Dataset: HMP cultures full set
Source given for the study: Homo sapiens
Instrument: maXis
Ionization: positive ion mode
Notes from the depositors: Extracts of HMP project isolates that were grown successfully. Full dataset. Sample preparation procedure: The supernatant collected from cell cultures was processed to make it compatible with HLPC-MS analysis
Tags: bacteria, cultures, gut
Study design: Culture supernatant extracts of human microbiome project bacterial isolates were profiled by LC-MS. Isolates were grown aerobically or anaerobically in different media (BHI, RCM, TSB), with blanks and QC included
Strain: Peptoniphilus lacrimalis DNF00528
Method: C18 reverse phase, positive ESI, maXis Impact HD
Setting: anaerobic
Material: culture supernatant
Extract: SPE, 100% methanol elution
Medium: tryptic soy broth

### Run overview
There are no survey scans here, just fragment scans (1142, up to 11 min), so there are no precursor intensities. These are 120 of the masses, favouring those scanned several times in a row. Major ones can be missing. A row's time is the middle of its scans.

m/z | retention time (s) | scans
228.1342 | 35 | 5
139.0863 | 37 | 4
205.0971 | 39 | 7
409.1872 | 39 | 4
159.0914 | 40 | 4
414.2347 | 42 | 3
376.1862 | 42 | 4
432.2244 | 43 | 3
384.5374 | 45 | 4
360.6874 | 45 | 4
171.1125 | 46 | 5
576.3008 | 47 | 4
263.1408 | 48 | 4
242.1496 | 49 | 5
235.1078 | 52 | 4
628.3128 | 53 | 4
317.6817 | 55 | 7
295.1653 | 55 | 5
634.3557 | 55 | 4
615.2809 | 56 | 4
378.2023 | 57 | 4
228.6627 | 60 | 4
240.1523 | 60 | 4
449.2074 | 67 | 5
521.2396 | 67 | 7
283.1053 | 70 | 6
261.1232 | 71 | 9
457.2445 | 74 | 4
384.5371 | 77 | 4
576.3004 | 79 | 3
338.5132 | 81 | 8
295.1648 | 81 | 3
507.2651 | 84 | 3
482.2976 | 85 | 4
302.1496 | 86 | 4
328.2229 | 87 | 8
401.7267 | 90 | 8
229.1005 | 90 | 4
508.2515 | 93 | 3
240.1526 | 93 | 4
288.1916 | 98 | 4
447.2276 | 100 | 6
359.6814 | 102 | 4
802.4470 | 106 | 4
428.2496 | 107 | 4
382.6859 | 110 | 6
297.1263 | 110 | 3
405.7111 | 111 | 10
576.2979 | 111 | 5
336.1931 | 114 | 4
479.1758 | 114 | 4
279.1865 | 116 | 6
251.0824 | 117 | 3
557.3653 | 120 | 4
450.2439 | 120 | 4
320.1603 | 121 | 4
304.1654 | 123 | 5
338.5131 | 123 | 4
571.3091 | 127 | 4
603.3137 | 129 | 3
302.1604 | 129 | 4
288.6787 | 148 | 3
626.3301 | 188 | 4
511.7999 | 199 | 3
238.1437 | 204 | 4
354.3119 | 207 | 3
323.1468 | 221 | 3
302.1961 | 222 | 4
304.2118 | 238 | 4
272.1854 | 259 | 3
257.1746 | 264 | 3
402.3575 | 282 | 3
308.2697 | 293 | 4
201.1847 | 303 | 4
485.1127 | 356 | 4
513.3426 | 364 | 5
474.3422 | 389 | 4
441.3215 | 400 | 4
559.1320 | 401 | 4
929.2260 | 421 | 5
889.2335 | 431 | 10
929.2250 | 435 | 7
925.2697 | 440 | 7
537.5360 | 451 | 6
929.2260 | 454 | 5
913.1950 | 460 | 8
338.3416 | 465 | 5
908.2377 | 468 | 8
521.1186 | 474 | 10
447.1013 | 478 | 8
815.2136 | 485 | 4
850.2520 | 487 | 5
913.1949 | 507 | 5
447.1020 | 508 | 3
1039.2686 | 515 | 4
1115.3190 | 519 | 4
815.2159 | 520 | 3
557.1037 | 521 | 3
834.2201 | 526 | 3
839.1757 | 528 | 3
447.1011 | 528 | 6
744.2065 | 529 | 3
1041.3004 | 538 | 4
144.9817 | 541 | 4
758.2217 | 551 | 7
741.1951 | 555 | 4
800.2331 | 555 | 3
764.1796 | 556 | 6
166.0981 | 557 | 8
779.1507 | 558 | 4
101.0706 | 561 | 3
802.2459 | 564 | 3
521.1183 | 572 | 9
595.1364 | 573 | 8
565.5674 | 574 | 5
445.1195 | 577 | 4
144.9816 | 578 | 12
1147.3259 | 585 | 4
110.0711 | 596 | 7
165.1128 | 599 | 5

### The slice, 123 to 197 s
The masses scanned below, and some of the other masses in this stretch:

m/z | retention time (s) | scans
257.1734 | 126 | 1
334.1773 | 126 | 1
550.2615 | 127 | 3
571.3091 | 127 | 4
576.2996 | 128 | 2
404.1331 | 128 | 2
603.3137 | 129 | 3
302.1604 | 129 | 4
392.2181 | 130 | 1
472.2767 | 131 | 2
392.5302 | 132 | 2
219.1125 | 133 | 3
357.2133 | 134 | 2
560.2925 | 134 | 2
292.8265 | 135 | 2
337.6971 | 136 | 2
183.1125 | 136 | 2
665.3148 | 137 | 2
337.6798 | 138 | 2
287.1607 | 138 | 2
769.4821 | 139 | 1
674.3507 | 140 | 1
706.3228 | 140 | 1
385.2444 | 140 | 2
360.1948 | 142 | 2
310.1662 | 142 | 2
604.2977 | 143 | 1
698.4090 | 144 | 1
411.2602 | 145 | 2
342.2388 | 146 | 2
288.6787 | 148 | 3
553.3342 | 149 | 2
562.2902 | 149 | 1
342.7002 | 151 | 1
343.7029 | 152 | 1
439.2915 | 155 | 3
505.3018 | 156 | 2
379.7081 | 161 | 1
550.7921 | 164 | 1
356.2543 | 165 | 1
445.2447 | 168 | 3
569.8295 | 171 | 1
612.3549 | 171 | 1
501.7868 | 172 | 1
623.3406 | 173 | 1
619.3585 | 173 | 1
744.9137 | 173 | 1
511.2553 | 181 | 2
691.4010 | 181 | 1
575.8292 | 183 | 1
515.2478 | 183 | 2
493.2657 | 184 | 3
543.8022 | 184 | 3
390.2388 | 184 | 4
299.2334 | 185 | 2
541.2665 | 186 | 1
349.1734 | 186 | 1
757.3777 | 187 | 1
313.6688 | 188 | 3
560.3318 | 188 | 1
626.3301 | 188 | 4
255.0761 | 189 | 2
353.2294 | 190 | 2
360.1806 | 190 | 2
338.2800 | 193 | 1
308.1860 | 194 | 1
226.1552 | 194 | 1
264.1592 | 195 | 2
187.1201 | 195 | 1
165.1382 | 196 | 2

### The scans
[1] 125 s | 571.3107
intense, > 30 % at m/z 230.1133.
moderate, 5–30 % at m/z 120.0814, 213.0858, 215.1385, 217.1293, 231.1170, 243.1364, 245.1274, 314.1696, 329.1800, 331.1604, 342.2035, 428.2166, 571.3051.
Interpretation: [M+H]+ of C25H42N6O9; a weak lead is CCC(C)C(NC(=O)C(N)CCC(=O)O)C(=O)NC(C(=O)N1CCCC1C(=O)NC(CC(N)=O)C(=O)O)C(C)C or something close to it. Estimated probability 0.51.
Peaks: 120.0814 = C8H10N+; 213.0858 = C9H13N2O4+; 215.1385 = C10H19N2O3+; 217.1293 = C8H17N4O3+; 230.1133 = C9H16N3O4+; 245.1274 = C14H17N2O2+; 314.1696 = C14H24N3O5+; 331.1604 = C13H23N4O6+; 428.2166 = C23H30N3O5+; 571.3051 = C25H43N6O9+ precursor
Possible structures for C25H42N6O9 [M+H]+ (probability): 0.13 CCC(C)C(NC(=O)C(N)CCC(=O)O)C(=O)NC(C(=O)N1CCCC1C(=O)NC(CC(N)=O)C(=O)O)C(C)C; 0.87 other

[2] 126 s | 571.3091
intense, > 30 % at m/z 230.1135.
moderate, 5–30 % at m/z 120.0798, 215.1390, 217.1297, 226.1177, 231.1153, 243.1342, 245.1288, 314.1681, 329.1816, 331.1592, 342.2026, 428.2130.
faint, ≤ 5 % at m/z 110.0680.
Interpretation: [M+H]+ of C25H42N6O9; a weak lead is CCC(C)C(NC(=O)C(N)CCC(=O)O)C(=O)NC(C(=O)N1CCCC1C(=O)NC(CC(N)=O)C(=O)O)C(C)C or something close to it. Estimated probability 0.51.
Peaks: 120.0798 = C8H10N+; 215.1390 = C10H19N2O3+; 217.1297 = C8H17N4O3+; 226.1177 = C10H16N3O3+; 230.1135 = C9H16N3O4+; 245.1288 = C14H17N2O2+; 331.1592 = C13H23N4O6+; 342.2026 = C16H28N3O5+; 428.2130 = C18H30N5O7+
Possible structures for C25H42N6O9 [M+H]+ (probability): 0.13 CCC(C)C(NC(=O)C(N)CCC(=O)O)C(=O)NC(C(=O)N1CCCC1C(=O)NC(CC(N)=O)C(=O)O)C(C)C; 0.87 other

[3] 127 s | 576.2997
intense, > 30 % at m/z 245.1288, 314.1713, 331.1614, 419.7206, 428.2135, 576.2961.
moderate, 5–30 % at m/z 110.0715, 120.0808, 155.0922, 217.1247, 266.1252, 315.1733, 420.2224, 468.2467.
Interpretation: Tentative composition C28H42N5O8+. A better scan would help confirm this. Estimated probability 0.65.
Peaks: 110.0715 = C5H8N3+; 120.0808 = C8H10N+; 155.0922 = C6H11N4O+; 245.1288 = C14H17N2O2+; 314.1713 = C14H24N3O5+; 331.1614 = C13H23N4O6+; 420.2224 = C20H30N5O5+; 576.2961 = C28H42N5O8+ precursor

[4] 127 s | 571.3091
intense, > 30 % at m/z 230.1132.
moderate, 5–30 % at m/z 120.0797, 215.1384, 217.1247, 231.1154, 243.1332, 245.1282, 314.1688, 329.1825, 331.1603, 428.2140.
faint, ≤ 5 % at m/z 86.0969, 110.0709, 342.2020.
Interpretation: [M+H]+ of C25H42N6O9; a weak lead is CCC(C)C(NC(=O)C(N)CCC(=O)O)C(=O)NC(C(=O)N1CCCC1C(=O)NC(CC(N)=O)C(=O)O)C(C)C or something close to it. Estimated probability 0.51.
Peaks: 86.0969 = C5H12N+; 110.0709 = C5H8N3+; 120.0797 = C8H10N+; 215.1384 = C10H19N2O3+; 230.1132 = C9H16N3O4+; 245.1282 = C14H17N2O2+; 331.1603 = C13H23N4O6+; 342.2020 = C16H28N3O5+
Possible structures for C25H42N6O9 [M+H]+ (probability): 0.13 CCC(C)C(NC(=O)C(N)CCC(=O)O)C(=O)NC(C(=O)N1CCCC1C(=O)NC(CC(N)=O)C(=O)O)C(C)C; 0.87 other

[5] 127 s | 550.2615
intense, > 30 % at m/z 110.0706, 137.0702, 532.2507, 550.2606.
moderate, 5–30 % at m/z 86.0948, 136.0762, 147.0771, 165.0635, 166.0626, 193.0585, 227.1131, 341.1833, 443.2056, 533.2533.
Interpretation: Precursor loses H2O to 532.2507. Low-mass fragments fit 136.0762 C8H10NO+. No confident formula. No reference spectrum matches.

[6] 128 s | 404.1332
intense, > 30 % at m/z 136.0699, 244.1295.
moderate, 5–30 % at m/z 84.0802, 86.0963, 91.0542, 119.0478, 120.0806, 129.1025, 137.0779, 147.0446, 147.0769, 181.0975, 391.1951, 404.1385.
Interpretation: Composition C14H23N5O7P+; not identified further. A better scan would help confirm this.

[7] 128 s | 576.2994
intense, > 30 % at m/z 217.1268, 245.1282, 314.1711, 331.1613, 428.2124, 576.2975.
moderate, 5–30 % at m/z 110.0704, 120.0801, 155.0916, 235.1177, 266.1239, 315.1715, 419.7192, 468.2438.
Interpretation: Tentative composition C28H42N5O8+. A better scan would help confirm this. Estimated probability 0.58.
Peaks: 110.0704 = C5H8N3+; 120.0801 = C8H10N+; 155.0916 = C6H11N4O+; 245.1282 = C14H17N2O2+; 314.1711 = C14H24N3O5+; 331.1613 = C13H23N4O6+; 428.2124 = C18H30N5O7+; 468.2438 = C21H34N5O7+; 576.2975 = C28H42N5O8+ precursor

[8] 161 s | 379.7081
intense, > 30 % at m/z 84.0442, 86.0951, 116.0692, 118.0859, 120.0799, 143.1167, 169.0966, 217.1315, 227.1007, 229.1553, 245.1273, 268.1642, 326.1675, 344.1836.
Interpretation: Low-mass fragments fit 120.0799 C8H10N+, 118.0859 C5H12NO2+, 116.0692 C5H10NO2+, 86.0951 C5H12N+, 84.0442 C4H6NO+. No confident formula. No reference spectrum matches.

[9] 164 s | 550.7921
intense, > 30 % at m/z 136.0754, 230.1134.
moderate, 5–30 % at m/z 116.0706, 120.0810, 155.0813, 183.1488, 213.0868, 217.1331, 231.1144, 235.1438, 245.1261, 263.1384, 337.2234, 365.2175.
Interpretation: Low-mass fragments fit 120.0810 C8H10N+, 116.0706 C5H10NO2+. No confident formula. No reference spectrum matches.

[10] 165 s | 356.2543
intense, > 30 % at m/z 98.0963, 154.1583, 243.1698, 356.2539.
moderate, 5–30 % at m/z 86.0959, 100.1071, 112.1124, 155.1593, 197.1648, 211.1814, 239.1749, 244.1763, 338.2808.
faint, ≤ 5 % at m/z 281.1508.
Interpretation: C18H34N3O4+; most likely C18H33N3O4 as [M+H]+. No structure assigned. Estimated probability 0.76. Likely class: Carboxylic acids and derivatives.
Peaks: 86.0959 = C5H12N+; 98.0963 = C6H12N+; 112.1124 = C7H14N+; 154.1583 = C10H20N+; 197.1648 = C11H21N2O+; 211.1814 = C12H23N2O+; 239.1749 = C13H23N2O2+; 243.1698 = C12H23N2O3+; 356.2539 = C18H34N3O4+ precursor

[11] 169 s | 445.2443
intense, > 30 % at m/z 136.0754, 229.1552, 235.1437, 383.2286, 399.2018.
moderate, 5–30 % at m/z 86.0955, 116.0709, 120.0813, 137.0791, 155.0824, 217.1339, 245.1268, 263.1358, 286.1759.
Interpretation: Precursor loses C2H6O to 399.2018. Low-mass fragments fit 120.0813 C8H10N+, 116.0709 C5H10NO2+, 86.0955 C5H12N+. No confident formula. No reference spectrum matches.

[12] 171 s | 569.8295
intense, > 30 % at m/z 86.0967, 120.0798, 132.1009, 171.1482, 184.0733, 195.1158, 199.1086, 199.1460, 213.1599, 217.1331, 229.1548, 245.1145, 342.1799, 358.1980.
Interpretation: Low-mass fragments fit 86.0967 C5H12N+. No confident formula. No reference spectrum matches.

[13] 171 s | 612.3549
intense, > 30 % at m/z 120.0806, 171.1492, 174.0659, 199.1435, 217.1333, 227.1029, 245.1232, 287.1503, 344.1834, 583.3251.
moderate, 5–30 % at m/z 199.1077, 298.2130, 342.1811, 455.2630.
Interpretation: Low-mass fragments fit 120.0806 C8H10N+. No confident formula. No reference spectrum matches.

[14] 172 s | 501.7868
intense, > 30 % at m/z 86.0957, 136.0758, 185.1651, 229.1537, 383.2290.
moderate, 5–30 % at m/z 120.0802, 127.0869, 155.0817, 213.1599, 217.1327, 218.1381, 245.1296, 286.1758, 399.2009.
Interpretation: Low-mass fragments fit 127.0869 C6H11N2O+, 120.0802 C8H10N+, 86.0957 C5H12N+. No confident formula. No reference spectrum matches.

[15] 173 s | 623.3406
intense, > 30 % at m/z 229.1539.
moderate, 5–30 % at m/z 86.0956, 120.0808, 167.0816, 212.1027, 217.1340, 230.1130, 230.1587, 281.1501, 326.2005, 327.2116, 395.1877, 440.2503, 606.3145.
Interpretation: Tentative composition C29H47N6O9+. Estimated probability 0.68.
Peaks: 86.0956 = C5H12N+; 120.0808 = C8H10N+; 167.0816 = C8H11N2O2+; 212.1027 = C9H14N3O3+; 217.1340 = C13H17N2O+; 229.1539 = C11H21N2O3+; 230.1130 = C9H16N3O4+; 326.2005 = C11H28N5O6+; 395.1877 = C13H27N6O8+; 606.3145 = C29H44N5O9+ (loss of NH3)

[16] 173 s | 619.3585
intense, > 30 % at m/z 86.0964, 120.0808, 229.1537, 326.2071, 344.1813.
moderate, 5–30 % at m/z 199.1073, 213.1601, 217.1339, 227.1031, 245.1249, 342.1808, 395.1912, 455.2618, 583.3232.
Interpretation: Low-mass fragments fit 120.0808 C8H10N+, 86.0964 C5H12N+. No confident formula. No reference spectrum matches.

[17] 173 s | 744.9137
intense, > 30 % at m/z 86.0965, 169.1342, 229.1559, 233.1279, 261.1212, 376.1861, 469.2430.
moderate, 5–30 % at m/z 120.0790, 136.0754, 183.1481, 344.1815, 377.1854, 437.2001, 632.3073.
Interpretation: Low-mass fragments fit 169.1342 C9H17N2O+, 86.0965 C5H12N+. No confident formula. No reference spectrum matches.

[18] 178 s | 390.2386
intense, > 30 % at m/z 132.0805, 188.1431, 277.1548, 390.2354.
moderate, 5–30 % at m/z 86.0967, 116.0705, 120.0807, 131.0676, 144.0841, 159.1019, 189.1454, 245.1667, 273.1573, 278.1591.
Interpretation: Tentative composition C21H32N3O4+. Estimated probability 0.78.
Peaks: 86.0967 = C5H12N+; 116.0705 = C5H10NO2+; 120.0807 = C8H10N+; 132.0805 = C9H10N+; 159.1019 = C8H15O3+; 188.1431 = C13H18N+; 273.1573 = C16H21N2O2+; 277.1548 = C15H21N2O3+

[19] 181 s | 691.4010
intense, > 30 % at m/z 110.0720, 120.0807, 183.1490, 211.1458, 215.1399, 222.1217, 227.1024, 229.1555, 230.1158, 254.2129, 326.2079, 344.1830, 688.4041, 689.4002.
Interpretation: Low-mass fragments fit 120.0807 C8H10N+. No confident formula. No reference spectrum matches.

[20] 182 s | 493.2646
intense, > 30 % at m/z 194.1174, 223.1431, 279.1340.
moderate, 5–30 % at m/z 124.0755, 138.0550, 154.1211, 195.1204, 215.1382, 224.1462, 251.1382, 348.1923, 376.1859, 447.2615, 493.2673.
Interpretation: C24H37N4O7+; most likely C24H36N4O7 as [M+H]+. No structure assigned. Estimated probability 0.87.
Peaks: 124.0755 = C7H10NO+; 138.0550 = C7H8NO2+; 194.1174 = C11H16NO2+; 215.1382 = C10H19N2O3+; 223.1431 = C12H19N2O2+; 251.1382 = C13H19N2O3+; 279.1340 = C14H19N2O4+; 376.1859 = C19H26N3O5+; 447.2615 = C23H35N4O5+ (loss of CH2O2); 493.2673 = C24H37N4O7+ precursor

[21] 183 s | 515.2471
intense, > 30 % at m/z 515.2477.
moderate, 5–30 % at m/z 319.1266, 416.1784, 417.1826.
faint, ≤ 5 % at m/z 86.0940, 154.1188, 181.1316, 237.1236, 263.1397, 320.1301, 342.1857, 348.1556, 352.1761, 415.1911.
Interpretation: Elutes with scan 20, and the two masses fit one molecule, C24H36N4O7, as [M+H]+ there and [M+Na]+ here. The ion is then C24H36N4NaO7+.
Peaks: 342.1857 = C15H29NNaO6+; 415.1911 = C19H28N4NaO5+; 515.2477 = C24H36N4NaO7+ precursor

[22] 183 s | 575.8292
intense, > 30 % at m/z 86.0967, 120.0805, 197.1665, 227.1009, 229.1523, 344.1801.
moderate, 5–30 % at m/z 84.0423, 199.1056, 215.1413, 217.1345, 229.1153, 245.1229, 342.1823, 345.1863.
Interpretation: Low-mass fragments fit 120.0805 C8H10N+, 86.0967 C5H12N+. No confident formula. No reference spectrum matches.

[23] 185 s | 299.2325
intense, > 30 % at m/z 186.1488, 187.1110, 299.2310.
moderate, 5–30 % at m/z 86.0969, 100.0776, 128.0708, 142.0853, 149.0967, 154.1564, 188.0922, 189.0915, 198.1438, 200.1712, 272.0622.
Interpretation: Low-mass fragments fit 128.0708 C6H10NO2+, 86.0969 C5H12N+. No confident formula. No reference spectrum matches.

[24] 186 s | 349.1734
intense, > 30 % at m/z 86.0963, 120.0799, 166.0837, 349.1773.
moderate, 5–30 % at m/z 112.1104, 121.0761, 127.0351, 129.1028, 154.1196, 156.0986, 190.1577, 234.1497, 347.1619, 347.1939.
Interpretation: C18H25N2O5+; most likely C18H24N2O5 as [M+H]+. No structure assigned. Estimated probability 0.84. Likely class: Carboxylic acids and derivatives. A better scan would help confirm this.
Peaks: 86.0963 = C5H12N+; 120.0799 = C8H10N+; 121.0761 = C7H9N2+; 129.1028 = C6H13N2O+; 190.1577 = C13H20N+; 234.1497 = C14H20NO2+; 349.1773 = C18H25N2O5+ precursor

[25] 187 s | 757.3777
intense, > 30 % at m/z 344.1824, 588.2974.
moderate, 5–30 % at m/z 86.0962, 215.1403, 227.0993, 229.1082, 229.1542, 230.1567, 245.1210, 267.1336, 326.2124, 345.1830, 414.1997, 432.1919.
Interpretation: Tentative composition C37H53N6O11+. A better scan would help confirm this. Estimated probability 0.77.
Peaks: 86.0962 = C5H12N+; 215.1403 = C13H17N3+•; 229.1542 = C11H21N2O3+; 326.2124 = C21H28NO2+

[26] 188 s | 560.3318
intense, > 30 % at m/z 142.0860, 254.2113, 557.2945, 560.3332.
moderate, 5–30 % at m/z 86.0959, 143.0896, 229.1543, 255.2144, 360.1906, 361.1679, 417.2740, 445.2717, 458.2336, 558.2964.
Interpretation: Tentative composition C30H46N3O7+. A better scan would help confirm this. Estimated probability 0.71.
Peaks: 86.0959 = C5H12N+; 142.0860 = C7H12NO2+; 229.1543 = C11H21N2O3+; 254.2113 = C15H28NO2+; 360.1906 = C19H26N3O4+; 417.2740 = C24H37N2O4+; 560.3332 = C30H46N3O7+ precursor

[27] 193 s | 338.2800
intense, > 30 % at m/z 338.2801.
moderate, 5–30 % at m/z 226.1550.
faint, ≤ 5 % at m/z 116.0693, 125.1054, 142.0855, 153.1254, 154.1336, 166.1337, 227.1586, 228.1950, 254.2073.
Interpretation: Tentative composition C19H36N3O2+. Estimated probability 0.58.
Peaks: 116.0693 = C5H10NO2+; 142.0855 = C7H12NO2+; 154.1336 = C8H16N3+; 166.1337 = C9H16N3+; 226.1550 = C11H20N3O2+; 338.2801 = C19H36N3O2+ precursor

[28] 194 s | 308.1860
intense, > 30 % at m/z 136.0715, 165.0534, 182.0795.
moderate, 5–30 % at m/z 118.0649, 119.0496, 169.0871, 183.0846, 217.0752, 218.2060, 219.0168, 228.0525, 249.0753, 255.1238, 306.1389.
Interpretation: Likely Tyr-C8:0, CCCCCCCC(=O)NC(Cc1ccc(O)cc1)C(=O)O or a close isomer (C17H25NO4, [M+H]+). Estimated probability 0.75. Likely class: Carboxylic acids and derivatives.
Peaks: 118.0649 = C8H8N+; 119.0496 = C8H7O+; 165.0534 = C9H9O3+; 169.0871 = C12H11N+•; 182.0795 = C9H12NO3+
Possible structures for C17H25NO4 [M+H]+ (probability): 0.20 Tyr-C8:0, CCCCCCCC(=O)NC(Cc1ccc(O)cc1)C(=O)O; 0.80 other

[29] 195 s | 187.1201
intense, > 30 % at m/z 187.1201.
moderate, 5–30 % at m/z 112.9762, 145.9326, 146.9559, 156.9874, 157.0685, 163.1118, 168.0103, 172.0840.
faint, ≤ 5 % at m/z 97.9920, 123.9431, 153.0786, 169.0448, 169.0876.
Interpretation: Tentative composition C10H16N2Na+. This ion alone may not settle the call.

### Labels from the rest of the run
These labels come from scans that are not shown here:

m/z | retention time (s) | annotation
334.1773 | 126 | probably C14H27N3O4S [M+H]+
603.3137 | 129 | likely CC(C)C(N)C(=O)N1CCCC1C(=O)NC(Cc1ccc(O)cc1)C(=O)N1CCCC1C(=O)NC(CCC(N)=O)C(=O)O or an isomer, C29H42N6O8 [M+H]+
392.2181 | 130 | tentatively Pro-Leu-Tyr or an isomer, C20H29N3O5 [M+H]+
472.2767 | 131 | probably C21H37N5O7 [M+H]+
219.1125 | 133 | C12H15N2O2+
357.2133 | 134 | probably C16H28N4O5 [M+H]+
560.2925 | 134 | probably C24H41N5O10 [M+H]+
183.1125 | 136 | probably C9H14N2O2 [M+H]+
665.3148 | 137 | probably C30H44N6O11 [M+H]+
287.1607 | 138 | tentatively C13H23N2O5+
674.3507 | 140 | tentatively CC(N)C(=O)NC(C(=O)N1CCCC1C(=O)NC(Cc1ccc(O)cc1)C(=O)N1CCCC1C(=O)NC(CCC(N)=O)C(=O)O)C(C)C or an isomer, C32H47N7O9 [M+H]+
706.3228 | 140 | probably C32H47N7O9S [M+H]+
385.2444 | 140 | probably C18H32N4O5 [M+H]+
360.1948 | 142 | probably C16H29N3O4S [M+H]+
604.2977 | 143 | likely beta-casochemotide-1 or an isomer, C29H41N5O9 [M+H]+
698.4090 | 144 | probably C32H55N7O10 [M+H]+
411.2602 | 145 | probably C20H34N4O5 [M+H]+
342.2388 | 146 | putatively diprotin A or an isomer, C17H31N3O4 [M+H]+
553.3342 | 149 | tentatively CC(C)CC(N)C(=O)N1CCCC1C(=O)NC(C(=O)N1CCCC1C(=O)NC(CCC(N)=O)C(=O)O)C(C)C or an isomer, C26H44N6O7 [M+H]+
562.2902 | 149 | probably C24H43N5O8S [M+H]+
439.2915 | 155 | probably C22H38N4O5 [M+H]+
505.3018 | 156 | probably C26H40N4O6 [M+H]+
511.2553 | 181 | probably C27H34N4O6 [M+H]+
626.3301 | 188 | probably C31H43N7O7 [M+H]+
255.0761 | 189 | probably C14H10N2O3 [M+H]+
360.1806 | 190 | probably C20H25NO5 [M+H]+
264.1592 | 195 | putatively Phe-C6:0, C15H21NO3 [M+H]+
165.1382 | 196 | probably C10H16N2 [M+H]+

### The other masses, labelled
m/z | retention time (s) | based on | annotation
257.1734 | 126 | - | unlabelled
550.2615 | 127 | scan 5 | unlabelled
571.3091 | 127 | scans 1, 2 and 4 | tentatively CCC(C)C(NC(=O)C(N)CCC(=O)O)C(=O)NC(C(=O)N1CCCC1C(=O)NC(CC(N)=O)C(=O)O)C(C)C or an isomer, C25H42N6O9 [M+H]+
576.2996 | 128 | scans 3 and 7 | tentatively C28H42N5O8+
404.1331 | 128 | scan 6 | probably C14H23N5O7P+
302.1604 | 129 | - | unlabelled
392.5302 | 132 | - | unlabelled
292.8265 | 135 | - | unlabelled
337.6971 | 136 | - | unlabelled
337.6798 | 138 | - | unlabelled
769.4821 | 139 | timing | probably [2M+H]+ of the molecule that gives 385.2444 (C18H32N4O5)
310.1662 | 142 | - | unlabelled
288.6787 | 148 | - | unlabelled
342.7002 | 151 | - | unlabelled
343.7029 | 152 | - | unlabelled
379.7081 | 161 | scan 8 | unlabelled
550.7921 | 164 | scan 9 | unlabelled
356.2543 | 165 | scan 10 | probably C18H33N3O4 [M+H]+
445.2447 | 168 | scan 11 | unlabelled
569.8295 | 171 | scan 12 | unlabelled
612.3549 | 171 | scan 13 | unlabelled
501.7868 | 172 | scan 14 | unlabelled
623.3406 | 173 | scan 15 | tentatively C29H47N6O9+
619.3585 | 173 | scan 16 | unlabelled
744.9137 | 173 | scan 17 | unlabelled
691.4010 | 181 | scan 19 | unlabelled
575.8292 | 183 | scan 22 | unlabelled
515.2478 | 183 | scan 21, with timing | probably [M+Na]+ of the molecule that gives 493.2657 (C24H36N4O7)
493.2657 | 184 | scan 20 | probably C24H36N4O7 [M+H]+
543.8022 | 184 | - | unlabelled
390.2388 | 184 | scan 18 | tentatively C21H32N3O4+
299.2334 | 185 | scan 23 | unlabelled
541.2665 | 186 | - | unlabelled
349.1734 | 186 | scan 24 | probably C18H24N2O5 [M+H]+
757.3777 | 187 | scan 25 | tentatively C37H53N6O11+
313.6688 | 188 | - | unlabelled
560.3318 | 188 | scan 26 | tentatively C30H46N3O7+
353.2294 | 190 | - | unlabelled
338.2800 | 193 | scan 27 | tentatively C19H36N3O2+
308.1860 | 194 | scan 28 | likely Tyr-C8:0 or an isomer, C17H25NO4 [M+H]+
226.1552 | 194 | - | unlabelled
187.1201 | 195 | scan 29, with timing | probably [M+Na]+ of the molecule that gives 165.1382 (C10H16N2)

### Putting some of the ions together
- At 140 s, 2 masses probably come from one molecule, C18H32N4O5: 385.2444 [M+H]+ and 769.4821 [2M+H]+.
- At 184 s, 2 masses probably come from one molecule, C24H36N4O7: 493.2657 [M+H]+ and 515.2478 [M+Na]+.
- At 196 s, 2 masses probably come from one molecule, C10H16N2: 165.1382 [M+H]+ and 187.1201 [M+Na]+.